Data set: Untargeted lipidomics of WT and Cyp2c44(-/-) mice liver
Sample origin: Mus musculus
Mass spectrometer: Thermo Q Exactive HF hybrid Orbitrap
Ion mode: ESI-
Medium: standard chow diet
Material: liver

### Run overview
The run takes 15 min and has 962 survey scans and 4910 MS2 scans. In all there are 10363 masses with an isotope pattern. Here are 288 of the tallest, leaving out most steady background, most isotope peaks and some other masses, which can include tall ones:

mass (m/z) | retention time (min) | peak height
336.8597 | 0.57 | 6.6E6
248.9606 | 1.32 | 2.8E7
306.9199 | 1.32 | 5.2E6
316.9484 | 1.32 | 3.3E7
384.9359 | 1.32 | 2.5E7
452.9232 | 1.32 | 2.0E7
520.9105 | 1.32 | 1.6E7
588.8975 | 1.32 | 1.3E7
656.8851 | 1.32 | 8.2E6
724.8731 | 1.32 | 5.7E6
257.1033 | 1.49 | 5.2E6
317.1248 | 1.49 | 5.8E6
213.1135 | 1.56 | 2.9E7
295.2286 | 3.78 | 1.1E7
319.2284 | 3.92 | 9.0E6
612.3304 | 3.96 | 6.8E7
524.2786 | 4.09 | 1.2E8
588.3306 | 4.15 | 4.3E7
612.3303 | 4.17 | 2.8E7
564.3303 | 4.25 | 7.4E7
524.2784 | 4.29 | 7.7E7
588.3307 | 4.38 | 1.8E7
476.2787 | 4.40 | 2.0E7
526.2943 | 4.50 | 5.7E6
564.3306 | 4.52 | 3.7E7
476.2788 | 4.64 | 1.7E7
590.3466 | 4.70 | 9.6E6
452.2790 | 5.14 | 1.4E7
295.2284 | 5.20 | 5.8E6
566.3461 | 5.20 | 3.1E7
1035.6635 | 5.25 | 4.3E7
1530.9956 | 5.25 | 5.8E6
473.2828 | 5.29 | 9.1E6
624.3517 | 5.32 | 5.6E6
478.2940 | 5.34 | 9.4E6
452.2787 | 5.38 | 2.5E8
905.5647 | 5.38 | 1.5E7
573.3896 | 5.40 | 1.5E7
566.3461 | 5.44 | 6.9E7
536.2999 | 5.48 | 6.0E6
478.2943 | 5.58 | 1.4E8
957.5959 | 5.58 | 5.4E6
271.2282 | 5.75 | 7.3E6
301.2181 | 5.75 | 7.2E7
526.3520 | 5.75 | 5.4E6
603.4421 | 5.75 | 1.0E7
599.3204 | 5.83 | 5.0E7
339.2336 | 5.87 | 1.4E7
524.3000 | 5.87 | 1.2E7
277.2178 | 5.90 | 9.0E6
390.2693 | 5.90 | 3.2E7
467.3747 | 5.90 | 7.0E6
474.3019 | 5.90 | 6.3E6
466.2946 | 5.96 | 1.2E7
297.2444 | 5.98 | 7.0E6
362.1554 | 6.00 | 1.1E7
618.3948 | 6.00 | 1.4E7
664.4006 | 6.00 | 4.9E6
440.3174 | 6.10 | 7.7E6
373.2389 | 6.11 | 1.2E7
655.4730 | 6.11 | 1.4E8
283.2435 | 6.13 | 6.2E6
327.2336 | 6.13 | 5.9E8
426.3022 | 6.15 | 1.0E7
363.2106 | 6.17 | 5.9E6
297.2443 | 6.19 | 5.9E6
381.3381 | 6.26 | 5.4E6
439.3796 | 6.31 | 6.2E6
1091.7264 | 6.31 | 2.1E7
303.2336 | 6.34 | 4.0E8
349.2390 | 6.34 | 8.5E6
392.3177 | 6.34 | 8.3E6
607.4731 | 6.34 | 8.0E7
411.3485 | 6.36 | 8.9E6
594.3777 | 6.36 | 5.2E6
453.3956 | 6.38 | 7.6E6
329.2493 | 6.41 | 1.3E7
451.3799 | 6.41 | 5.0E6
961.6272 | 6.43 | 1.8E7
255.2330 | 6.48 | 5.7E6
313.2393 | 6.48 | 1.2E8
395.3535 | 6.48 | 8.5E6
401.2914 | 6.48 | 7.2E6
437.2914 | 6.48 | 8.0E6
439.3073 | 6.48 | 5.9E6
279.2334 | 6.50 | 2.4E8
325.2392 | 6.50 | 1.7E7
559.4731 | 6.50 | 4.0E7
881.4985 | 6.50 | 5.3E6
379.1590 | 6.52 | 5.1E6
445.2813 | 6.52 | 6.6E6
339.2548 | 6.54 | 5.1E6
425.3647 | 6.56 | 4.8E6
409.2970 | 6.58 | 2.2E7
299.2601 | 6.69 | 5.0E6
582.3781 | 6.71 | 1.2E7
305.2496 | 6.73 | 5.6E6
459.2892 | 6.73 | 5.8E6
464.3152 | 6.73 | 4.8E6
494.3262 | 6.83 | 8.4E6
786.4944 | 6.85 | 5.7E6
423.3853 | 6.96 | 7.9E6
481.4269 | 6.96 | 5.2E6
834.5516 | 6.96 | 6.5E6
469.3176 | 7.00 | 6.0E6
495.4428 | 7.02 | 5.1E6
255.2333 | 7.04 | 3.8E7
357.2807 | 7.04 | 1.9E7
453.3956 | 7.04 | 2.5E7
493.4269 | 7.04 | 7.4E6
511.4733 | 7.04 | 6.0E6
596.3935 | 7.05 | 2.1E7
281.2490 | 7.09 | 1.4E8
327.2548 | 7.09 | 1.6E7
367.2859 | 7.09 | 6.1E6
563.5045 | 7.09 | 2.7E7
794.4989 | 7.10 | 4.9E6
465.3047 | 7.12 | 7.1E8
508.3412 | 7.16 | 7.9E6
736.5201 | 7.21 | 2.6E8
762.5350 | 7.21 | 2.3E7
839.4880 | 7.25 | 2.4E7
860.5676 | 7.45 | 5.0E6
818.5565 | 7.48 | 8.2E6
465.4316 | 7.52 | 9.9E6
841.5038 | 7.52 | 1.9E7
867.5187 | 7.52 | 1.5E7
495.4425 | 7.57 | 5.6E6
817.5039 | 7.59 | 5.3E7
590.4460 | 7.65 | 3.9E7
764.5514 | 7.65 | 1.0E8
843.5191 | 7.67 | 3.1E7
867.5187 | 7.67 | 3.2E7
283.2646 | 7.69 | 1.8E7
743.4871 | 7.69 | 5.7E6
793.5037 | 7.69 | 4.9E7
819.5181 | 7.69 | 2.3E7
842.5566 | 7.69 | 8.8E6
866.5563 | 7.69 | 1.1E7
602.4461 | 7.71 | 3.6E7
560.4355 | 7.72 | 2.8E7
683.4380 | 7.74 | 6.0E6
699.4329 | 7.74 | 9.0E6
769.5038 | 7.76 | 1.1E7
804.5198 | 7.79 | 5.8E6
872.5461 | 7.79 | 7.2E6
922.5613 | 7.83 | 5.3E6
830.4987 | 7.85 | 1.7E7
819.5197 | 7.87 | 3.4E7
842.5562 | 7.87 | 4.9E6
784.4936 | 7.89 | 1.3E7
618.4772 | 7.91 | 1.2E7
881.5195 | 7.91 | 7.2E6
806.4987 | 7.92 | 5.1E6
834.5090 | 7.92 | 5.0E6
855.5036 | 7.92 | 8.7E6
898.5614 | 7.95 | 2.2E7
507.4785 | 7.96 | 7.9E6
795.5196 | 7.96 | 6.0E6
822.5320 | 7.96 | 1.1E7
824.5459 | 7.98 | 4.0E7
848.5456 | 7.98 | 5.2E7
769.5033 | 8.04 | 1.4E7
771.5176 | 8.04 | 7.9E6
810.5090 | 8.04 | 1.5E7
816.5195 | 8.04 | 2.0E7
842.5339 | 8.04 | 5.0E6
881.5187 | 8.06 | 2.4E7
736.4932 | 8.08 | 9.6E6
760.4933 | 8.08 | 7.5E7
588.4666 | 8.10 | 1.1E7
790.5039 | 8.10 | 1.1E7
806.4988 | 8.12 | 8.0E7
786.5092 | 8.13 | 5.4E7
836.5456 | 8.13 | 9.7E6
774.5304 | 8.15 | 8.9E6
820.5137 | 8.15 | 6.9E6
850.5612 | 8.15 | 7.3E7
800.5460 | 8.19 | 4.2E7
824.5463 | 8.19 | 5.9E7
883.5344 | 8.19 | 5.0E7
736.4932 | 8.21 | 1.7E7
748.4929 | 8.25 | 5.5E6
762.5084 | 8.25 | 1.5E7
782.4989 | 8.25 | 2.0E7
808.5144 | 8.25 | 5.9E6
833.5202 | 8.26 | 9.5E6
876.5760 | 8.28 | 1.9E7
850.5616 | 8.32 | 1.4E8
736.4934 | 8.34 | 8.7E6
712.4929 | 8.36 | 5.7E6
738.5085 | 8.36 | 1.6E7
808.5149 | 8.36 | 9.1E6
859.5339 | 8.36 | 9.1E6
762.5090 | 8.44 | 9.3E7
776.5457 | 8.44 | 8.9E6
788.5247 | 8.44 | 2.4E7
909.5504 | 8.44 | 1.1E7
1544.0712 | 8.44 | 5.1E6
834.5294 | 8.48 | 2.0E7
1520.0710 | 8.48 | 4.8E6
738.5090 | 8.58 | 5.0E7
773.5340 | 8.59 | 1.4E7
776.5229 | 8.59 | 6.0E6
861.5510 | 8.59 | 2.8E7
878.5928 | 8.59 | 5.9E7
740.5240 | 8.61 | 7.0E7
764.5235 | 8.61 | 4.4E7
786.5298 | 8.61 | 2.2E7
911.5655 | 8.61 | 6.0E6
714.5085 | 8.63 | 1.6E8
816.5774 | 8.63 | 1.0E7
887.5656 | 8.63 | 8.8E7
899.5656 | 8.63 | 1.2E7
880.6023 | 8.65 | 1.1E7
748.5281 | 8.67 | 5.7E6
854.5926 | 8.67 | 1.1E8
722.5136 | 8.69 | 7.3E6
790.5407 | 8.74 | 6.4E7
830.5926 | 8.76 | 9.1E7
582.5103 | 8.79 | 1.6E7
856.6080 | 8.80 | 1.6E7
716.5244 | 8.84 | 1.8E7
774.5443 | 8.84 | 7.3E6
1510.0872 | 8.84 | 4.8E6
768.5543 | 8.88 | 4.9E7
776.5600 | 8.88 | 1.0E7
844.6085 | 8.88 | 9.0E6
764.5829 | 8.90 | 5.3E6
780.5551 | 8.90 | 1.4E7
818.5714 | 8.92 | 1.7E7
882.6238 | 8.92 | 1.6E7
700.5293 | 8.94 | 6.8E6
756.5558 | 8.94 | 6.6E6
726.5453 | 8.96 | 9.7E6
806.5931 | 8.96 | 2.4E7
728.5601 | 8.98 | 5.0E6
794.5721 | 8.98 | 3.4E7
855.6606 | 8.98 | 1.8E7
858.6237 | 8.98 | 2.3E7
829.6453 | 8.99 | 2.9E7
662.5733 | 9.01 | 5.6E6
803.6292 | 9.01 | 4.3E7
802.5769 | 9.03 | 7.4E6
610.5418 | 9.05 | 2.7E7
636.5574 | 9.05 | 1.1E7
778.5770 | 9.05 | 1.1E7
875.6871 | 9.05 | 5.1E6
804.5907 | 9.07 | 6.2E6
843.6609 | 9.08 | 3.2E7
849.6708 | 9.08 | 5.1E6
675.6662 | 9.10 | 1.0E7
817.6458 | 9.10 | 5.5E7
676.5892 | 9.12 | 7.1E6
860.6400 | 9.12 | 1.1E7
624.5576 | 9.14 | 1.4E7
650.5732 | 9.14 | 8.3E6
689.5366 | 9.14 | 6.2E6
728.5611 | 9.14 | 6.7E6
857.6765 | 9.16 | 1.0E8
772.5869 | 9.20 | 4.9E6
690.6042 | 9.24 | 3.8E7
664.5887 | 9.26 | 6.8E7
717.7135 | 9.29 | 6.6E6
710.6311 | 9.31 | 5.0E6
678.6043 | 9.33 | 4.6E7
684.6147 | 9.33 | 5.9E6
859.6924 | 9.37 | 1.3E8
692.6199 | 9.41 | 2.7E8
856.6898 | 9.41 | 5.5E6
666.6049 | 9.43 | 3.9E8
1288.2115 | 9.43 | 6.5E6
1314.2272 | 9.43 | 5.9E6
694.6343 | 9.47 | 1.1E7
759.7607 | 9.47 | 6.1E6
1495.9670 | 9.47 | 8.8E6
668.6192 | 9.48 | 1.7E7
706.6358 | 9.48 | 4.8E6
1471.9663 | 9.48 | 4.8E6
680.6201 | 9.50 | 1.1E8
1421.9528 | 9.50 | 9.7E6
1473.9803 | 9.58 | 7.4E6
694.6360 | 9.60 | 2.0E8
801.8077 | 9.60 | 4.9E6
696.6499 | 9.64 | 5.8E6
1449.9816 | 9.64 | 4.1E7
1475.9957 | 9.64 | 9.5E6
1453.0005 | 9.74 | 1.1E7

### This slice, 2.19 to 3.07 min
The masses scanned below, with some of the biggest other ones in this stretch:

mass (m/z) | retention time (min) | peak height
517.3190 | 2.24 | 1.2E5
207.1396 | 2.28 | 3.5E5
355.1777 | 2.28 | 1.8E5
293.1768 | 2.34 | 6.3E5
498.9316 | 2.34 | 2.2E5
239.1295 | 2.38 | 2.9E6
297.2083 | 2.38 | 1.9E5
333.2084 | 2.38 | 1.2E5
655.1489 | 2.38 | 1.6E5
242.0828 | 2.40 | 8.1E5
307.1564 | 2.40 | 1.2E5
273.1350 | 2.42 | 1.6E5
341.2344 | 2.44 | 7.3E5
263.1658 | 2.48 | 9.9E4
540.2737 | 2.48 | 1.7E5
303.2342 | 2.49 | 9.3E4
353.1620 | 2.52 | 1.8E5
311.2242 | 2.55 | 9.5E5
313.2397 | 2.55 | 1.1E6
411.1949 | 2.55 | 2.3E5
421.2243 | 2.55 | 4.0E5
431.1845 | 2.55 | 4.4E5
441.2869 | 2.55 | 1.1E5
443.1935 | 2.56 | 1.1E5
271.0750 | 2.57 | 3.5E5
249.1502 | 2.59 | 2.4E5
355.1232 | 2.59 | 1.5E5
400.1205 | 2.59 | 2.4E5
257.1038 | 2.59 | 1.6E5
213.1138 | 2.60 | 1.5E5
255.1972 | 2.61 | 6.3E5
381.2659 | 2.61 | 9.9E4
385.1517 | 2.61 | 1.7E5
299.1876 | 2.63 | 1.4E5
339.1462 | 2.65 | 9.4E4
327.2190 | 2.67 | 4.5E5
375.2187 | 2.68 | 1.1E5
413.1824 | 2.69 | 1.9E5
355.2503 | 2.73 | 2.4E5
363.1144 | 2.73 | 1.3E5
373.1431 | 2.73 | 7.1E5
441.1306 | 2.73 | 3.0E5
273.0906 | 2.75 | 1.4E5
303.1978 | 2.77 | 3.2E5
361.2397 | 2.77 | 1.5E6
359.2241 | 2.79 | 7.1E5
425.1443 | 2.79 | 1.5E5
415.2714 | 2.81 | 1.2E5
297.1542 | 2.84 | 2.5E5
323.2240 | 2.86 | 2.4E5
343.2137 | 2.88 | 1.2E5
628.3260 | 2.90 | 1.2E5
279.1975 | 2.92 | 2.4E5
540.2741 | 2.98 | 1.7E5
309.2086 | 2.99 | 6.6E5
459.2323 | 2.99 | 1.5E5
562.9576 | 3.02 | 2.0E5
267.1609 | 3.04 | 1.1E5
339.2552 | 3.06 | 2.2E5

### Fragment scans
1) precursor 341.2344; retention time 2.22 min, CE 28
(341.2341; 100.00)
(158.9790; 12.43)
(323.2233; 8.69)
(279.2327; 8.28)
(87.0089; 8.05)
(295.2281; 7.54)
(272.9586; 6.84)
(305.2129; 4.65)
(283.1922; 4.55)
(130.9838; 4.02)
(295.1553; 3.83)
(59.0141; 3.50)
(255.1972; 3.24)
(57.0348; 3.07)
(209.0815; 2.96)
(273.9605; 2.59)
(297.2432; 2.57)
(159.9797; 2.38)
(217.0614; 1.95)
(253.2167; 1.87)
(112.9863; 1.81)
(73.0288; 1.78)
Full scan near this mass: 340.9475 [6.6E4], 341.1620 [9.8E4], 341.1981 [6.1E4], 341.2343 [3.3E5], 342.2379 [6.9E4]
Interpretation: Best ion formula, uncertain: C19H33O5-.

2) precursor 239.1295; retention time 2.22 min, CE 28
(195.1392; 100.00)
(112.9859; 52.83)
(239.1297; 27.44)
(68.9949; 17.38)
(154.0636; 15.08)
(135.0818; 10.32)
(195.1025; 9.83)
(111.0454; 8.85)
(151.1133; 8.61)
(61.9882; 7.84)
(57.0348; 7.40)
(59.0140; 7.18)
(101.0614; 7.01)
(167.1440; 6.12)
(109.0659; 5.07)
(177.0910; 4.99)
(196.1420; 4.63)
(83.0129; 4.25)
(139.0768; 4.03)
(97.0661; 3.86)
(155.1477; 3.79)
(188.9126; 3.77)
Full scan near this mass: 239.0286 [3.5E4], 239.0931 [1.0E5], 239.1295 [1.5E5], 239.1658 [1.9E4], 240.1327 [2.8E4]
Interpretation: Best ion formula, uncertain: C13H19O4-. The spectrum may be mixed.

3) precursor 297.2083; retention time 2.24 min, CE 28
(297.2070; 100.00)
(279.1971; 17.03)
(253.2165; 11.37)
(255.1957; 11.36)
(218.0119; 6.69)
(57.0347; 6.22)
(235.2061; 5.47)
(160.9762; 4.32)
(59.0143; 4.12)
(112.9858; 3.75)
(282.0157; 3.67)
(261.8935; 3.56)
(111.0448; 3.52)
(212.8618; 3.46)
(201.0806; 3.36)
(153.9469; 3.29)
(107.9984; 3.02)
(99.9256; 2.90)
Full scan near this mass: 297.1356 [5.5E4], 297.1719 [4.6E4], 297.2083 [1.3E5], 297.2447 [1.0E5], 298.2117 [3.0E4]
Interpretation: Ion formula C17H29O4-; adduct and structure open. The spectrum may be mixed.

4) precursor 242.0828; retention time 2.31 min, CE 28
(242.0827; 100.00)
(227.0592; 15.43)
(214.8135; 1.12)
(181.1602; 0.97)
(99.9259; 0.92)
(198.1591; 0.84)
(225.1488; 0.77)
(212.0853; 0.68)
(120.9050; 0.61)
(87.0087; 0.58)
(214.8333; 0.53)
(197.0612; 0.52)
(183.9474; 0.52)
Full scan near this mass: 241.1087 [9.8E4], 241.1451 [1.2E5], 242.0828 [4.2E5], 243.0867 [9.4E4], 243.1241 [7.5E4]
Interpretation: Ion C14H12NO3-, likely [M-H]- of C14H13NO3; structure open.

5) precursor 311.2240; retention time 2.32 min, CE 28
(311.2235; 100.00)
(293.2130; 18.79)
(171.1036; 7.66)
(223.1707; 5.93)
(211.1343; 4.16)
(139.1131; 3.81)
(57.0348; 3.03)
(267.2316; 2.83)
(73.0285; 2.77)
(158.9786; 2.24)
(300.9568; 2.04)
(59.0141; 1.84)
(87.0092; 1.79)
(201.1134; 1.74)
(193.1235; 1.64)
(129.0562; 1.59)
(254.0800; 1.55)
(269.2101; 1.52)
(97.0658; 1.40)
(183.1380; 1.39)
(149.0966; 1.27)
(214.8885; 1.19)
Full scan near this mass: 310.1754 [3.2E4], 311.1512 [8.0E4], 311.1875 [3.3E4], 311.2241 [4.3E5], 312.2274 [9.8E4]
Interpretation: Best ion formula, uncertain: C18H31O4-.

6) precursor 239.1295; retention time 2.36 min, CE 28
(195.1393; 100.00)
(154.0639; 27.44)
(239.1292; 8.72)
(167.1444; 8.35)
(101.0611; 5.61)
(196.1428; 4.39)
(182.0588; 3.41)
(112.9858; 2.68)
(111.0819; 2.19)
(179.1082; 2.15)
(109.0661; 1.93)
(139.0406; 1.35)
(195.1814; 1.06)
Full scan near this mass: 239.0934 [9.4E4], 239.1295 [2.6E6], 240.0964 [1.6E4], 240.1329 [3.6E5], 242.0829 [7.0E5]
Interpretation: Assigned product ions: 195.1393 C12H19O2-, 167.1444 C11H19O-, 101.0611 C5H9O2-. Ion formula C13H19O4-; adduct and structure open.

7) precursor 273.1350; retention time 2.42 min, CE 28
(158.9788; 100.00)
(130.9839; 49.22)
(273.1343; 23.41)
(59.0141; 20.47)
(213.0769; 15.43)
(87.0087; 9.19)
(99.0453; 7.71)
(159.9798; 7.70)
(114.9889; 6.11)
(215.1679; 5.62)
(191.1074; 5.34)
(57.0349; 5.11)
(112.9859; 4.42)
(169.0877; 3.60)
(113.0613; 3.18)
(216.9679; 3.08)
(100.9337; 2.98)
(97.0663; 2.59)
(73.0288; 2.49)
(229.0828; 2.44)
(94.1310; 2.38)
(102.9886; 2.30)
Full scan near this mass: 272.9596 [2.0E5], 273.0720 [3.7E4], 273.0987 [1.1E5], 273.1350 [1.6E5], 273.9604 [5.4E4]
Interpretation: Best ion formula, uncertain: C13H21O6-. The call may need more than this one scan. Some main peaks are unassigned, so the spectrum may be mixed. The spectrum may be mixed.

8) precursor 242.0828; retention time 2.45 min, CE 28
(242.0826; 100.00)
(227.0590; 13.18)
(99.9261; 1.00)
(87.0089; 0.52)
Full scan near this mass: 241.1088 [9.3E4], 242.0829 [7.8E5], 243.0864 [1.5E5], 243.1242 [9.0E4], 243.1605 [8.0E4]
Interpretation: Ion C14H12NO3-, likely [M-H]- of C14H13NO3; structure open.

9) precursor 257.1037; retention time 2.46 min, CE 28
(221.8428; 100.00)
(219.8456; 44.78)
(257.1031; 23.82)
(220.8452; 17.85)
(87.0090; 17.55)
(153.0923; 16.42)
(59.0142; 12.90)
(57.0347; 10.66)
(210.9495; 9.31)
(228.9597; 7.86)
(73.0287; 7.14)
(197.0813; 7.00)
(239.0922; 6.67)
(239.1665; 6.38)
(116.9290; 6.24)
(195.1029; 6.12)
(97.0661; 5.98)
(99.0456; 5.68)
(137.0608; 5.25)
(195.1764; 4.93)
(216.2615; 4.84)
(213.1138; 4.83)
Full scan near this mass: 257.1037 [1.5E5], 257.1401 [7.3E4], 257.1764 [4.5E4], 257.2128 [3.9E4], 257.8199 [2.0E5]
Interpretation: Best ion formula, uncertain: C12H17O6-. This ion alone may not settle the call. The spectrum may be mixed.

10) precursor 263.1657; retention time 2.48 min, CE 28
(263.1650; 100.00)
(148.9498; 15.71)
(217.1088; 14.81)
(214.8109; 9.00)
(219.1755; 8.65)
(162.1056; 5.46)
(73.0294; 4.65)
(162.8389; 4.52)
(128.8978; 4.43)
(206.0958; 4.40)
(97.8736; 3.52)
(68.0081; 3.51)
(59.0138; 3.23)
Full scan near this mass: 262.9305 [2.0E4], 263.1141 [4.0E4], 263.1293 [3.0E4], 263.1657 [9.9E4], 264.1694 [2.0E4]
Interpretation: Best ion formula, uncertain: C16H23O3-. The spectrum may be mixed.

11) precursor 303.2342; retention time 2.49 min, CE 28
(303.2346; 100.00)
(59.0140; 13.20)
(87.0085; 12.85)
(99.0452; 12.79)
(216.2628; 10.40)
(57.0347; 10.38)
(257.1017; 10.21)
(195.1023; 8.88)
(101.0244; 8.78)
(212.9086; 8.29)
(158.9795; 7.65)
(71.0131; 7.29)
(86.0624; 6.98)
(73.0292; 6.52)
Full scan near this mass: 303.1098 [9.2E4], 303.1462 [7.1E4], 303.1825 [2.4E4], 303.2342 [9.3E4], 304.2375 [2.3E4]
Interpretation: Ion formula C20H31O2-; adduct and structure open. A better scan would help confirm this. The spectrum may be mixed.

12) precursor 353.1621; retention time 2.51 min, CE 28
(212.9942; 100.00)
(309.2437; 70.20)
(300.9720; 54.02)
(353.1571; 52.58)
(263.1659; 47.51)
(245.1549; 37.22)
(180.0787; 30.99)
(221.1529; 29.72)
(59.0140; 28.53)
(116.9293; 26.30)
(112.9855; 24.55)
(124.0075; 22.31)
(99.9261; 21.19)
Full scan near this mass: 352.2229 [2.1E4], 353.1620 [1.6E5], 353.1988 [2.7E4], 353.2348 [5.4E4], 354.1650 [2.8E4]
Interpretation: Best ion formula, uncertain: C18H25O7-. This ion alone may not settle the call.

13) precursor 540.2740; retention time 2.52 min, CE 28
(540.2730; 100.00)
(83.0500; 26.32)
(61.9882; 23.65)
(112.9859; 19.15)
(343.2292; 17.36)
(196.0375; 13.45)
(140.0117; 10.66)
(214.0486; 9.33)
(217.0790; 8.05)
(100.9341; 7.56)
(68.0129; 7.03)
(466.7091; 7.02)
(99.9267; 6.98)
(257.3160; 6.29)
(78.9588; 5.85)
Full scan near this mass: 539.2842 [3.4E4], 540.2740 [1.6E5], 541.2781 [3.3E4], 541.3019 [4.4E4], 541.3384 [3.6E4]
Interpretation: Ion formula C27H43NO8P-; adduct and structure open. Likely class: Glycerophospholipids. A better scan would help confirm this.

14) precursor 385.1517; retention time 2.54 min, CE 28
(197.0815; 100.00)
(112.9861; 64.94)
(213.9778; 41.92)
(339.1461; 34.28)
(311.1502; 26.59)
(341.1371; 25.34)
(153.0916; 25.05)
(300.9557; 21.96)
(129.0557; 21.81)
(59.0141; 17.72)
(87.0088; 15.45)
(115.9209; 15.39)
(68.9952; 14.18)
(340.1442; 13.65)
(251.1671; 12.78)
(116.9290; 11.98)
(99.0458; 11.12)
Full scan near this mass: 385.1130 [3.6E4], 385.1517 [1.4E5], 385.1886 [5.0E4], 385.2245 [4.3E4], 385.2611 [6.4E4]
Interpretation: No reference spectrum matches. No formula scored well. Precursor loses CH2O2 to 339.1461. Small ions: 129.0557 C6H9O3-, 99.0458 C5H7O2-, 87.0088 C3H3O3-, 59.0141 C2H3O2-. The spectrum may be mixed.

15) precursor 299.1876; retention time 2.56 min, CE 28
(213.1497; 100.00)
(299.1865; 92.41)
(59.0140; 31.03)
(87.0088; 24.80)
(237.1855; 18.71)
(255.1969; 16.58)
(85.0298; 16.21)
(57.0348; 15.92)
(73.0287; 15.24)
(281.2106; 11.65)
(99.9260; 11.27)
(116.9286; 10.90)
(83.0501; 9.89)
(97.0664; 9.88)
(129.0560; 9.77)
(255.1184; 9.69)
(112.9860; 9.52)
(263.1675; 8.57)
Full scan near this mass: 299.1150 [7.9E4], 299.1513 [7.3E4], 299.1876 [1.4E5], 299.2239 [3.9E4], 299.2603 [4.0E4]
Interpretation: Fragments: 255.1969 C15H27O3-, 237.1855 C15H25O2-, 213.1497 C12H21O3-, 87.0088 C3H3O3-, 85.0298 C4H5O2-, 59.0140 C2H3O2-. Best ion formula, uncertain: C16H27O5-. The spectrum may be mixed.

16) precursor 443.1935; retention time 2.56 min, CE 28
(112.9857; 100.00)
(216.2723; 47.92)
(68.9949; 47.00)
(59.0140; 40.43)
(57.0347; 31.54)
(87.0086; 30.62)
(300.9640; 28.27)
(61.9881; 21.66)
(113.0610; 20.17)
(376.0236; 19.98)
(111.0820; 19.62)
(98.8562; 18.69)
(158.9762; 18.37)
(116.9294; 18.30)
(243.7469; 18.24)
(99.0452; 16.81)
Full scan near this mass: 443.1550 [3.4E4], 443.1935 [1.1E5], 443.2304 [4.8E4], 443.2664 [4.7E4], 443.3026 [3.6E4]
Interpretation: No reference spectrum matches. No formula scored well. Small ions: 113.0610 C6H9O2-, 111.0820 C7H11O-, 87.0086 C3H3O3-, 59.0140 C2H3O2-, 57.0347 C3H5O-. The spectrum may be mixed.

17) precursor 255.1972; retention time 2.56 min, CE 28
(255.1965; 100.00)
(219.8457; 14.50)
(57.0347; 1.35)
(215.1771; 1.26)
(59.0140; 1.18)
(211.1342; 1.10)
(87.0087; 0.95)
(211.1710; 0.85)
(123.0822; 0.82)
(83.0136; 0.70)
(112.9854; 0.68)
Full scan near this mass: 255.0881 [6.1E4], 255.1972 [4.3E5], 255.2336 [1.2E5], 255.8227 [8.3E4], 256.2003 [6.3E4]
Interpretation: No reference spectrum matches. No formula scored well. Small ions: 123.0822 C8H11O-, 87.0087 C3H3O3-, 59.0140 C2H3O2-, 57.0347 C3H5O-.

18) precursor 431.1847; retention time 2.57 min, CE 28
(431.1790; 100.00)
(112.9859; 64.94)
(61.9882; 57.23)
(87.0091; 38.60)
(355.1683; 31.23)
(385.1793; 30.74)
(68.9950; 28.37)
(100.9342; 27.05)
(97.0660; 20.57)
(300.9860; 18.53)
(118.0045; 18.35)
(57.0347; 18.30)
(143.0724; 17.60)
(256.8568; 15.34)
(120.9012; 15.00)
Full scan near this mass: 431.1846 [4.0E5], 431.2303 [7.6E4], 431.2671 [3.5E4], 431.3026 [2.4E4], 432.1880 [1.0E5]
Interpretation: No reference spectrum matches. No formula scored well. Precursor loses CH2O2 to 385.1793. Small ions: 97.0660 C6H9O-, 87.0091 C3H3O3-, 57.0347 C3H5O-.

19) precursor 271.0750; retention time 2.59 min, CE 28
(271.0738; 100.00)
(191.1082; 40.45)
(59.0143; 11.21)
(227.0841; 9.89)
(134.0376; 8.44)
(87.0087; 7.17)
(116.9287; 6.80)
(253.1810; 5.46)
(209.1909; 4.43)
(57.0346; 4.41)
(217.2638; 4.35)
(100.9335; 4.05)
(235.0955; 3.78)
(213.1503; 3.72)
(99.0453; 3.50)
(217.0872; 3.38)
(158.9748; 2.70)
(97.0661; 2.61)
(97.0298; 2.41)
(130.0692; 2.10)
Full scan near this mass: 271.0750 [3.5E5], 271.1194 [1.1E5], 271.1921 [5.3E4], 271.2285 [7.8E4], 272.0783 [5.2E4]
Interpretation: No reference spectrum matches. Tentative formulas, best first: C13H16ClO4-, score 0.53; C12H16O5P-, score 0.23. Top candidate: [M-H]- of C13H17ClO4. If C13H16ClO4-: fragments: 227.0841 C12H16ClO2-, 191.1082 C12H15O2-, 99.0453 C5H7O2-, 87.0087 C3H3O3-, 59.0143 C2H3O2-, 57.0346 C3H5O-. The spectrum may be mixed.

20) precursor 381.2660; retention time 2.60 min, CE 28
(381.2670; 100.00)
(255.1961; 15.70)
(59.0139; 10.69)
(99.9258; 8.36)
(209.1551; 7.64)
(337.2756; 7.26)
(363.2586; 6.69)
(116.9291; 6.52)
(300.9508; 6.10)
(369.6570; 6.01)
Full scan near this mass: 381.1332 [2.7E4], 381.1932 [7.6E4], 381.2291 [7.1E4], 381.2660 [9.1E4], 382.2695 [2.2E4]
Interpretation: Best ion formula, uncertain: C22H37O5-. The spectrum may be mixed.

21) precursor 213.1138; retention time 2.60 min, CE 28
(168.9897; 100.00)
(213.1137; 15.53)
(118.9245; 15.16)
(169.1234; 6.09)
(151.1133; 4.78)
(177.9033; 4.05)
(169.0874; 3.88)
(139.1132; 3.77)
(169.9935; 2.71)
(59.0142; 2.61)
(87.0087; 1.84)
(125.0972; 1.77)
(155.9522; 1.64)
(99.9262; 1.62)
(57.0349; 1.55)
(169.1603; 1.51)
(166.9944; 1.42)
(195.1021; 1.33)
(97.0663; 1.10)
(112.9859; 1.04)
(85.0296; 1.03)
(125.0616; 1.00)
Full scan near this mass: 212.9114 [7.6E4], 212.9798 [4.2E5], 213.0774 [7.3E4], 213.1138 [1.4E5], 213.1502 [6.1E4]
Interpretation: Best ion formula, uncertain: C11H17O4-. This ion alone may not settle the call. Some main peaks are unassigned, so the spectrum may be mixed. The spectrum may be mixed.

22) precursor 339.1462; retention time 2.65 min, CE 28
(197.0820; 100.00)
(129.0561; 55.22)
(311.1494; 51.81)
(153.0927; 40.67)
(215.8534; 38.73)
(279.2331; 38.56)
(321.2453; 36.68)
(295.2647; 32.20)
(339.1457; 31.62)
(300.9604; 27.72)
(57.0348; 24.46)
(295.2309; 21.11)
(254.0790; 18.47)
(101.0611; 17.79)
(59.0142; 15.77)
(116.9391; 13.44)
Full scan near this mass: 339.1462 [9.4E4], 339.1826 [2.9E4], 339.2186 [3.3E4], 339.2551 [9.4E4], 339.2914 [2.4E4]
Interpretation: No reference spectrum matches. Tentative formulas, best first: C17H23O7-, score 0.69. Top candidate: [M-H]- of C17H24O7. Small ions: 153.0927 C9H13O2-, 129.0561 C6H9O3-, 101.0611 C5H9O2-, 59.0142 C2H3O2-, 57.0348 C3H5O-. The spectrum may be mixed.

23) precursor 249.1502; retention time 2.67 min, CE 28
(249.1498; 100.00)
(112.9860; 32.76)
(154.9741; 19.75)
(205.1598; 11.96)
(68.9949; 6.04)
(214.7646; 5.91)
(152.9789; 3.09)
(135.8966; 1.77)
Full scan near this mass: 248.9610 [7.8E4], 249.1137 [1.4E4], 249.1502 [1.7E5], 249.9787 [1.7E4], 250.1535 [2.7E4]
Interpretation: Ion C15H21O3-, likely [M-H]- of C15H22O3; structure open.

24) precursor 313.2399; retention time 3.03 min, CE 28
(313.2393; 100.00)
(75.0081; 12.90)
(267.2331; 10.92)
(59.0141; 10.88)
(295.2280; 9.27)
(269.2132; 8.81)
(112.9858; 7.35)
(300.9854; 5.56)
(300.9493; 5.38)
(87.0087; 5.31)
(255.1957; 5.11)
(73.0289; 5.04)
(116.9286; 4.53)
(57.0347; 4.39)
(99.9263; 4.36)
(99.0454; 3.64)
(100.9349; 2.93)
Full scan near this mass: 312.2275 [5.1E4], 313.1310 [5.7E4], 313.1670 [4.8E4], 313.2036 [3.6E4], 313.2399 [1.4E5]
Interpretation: Assigned product ions: 295.2280 C18H31O3-, 269.2132 C16H29O3-, 267.2331 C17H31O2-, 87.0087 C3H3O3-, 75.0081 C2H3O3-, 59.0141 C2H3O2-. Best ion formula, uncertain: C18H33O4-. The spectrum may be mixed.

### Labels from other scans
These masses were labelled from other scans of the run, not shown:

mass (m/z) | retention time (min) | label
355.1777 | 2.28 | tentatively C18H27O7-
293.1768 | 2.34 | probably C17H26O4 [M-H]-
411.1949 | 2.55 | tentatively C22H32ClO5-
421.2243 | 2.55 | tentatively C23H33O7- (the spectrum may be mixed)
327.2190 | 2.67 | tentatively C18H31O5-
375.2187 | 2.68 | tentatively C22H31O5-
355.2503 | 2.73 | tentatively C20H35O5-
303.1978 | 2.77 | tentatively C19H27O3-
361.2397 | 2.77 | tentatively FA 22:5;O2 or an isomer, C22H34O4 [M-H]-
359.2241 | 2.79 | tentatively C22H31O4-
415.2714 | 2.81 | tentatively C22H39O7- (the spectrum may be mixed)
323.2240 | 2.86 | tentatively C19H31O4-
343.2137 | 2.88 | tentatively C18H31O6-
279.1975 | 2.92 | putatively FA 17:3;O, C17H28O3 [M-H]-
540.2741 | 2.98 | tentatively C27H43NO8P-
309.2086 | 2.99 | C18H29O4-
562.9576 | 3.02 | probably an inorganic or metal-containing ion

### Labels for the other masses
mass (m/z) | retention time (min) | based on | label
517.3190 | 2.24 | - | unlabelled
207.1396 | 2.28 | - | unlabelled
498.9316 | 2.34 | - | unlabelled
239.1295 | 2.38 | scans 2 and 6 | tentatively C13H19O4- (the spectrum may be mixed)
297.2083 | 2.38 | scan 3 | probably C17H29O4- (the spectrum may be mixed)
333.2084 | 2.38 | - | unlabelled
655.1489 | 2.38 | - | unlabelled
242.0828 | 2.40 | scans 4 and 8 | probably C14H13NO3 [M-H]-
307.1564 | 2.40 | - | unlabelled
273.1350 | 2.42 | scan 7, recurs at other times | tentatively C13H21O6- (the spectrum may be mixed) (perhaps background, or a peak's tail)
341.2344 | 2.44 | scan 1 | tentatively C19H33O5-
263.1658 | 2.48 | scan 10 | tentatively C16H23O3- (the spectrum may be mixed)
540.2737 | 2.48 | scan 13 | probably C27H43NO8P-
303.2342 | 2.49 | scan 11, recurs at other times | probably C20H31O2- (the spectrum may be mixed) (perhaps background, or a peak's tail)
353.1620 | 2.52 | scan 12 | tentatively C18H25O7-
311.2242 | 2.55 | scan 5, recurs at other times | tentatively C18H31O4- (perhaps background, or a peak's tail)
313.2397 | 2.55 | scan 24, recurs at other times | tentatively C18H33O4- (the spectrum may be mixed) (perhaps background, or a peak's tail)
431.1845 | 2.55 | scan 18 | unlabelled
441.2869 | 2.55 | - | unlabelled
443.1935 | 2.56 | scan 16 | unlabelled
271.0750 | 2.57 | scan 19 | unlabelled
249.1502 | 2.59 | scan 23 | probably C15H22O3 [M-H]-
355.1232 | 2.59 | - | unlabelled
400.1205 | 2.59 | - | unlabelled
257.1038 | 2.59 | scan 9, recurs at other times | tentatively C12H17O6- (the spectrum may be mixed) (perhaps background, or a peak's tail)
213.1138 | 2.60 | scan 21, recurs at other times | tentatively C11H17O4- (the spectrum may be mixed) (perhaps background, or a peak's tail)
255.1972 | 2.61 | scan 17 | unlabelled
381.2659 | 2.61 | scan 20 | tentatively C22H37O5- (the spectrum may be mixed)
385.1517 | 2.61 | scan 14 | unlabelled
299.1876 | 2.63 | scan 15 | tentatively C16H27O5- (the spectrum may be mixed)
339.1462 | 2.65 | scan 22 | unlabelled
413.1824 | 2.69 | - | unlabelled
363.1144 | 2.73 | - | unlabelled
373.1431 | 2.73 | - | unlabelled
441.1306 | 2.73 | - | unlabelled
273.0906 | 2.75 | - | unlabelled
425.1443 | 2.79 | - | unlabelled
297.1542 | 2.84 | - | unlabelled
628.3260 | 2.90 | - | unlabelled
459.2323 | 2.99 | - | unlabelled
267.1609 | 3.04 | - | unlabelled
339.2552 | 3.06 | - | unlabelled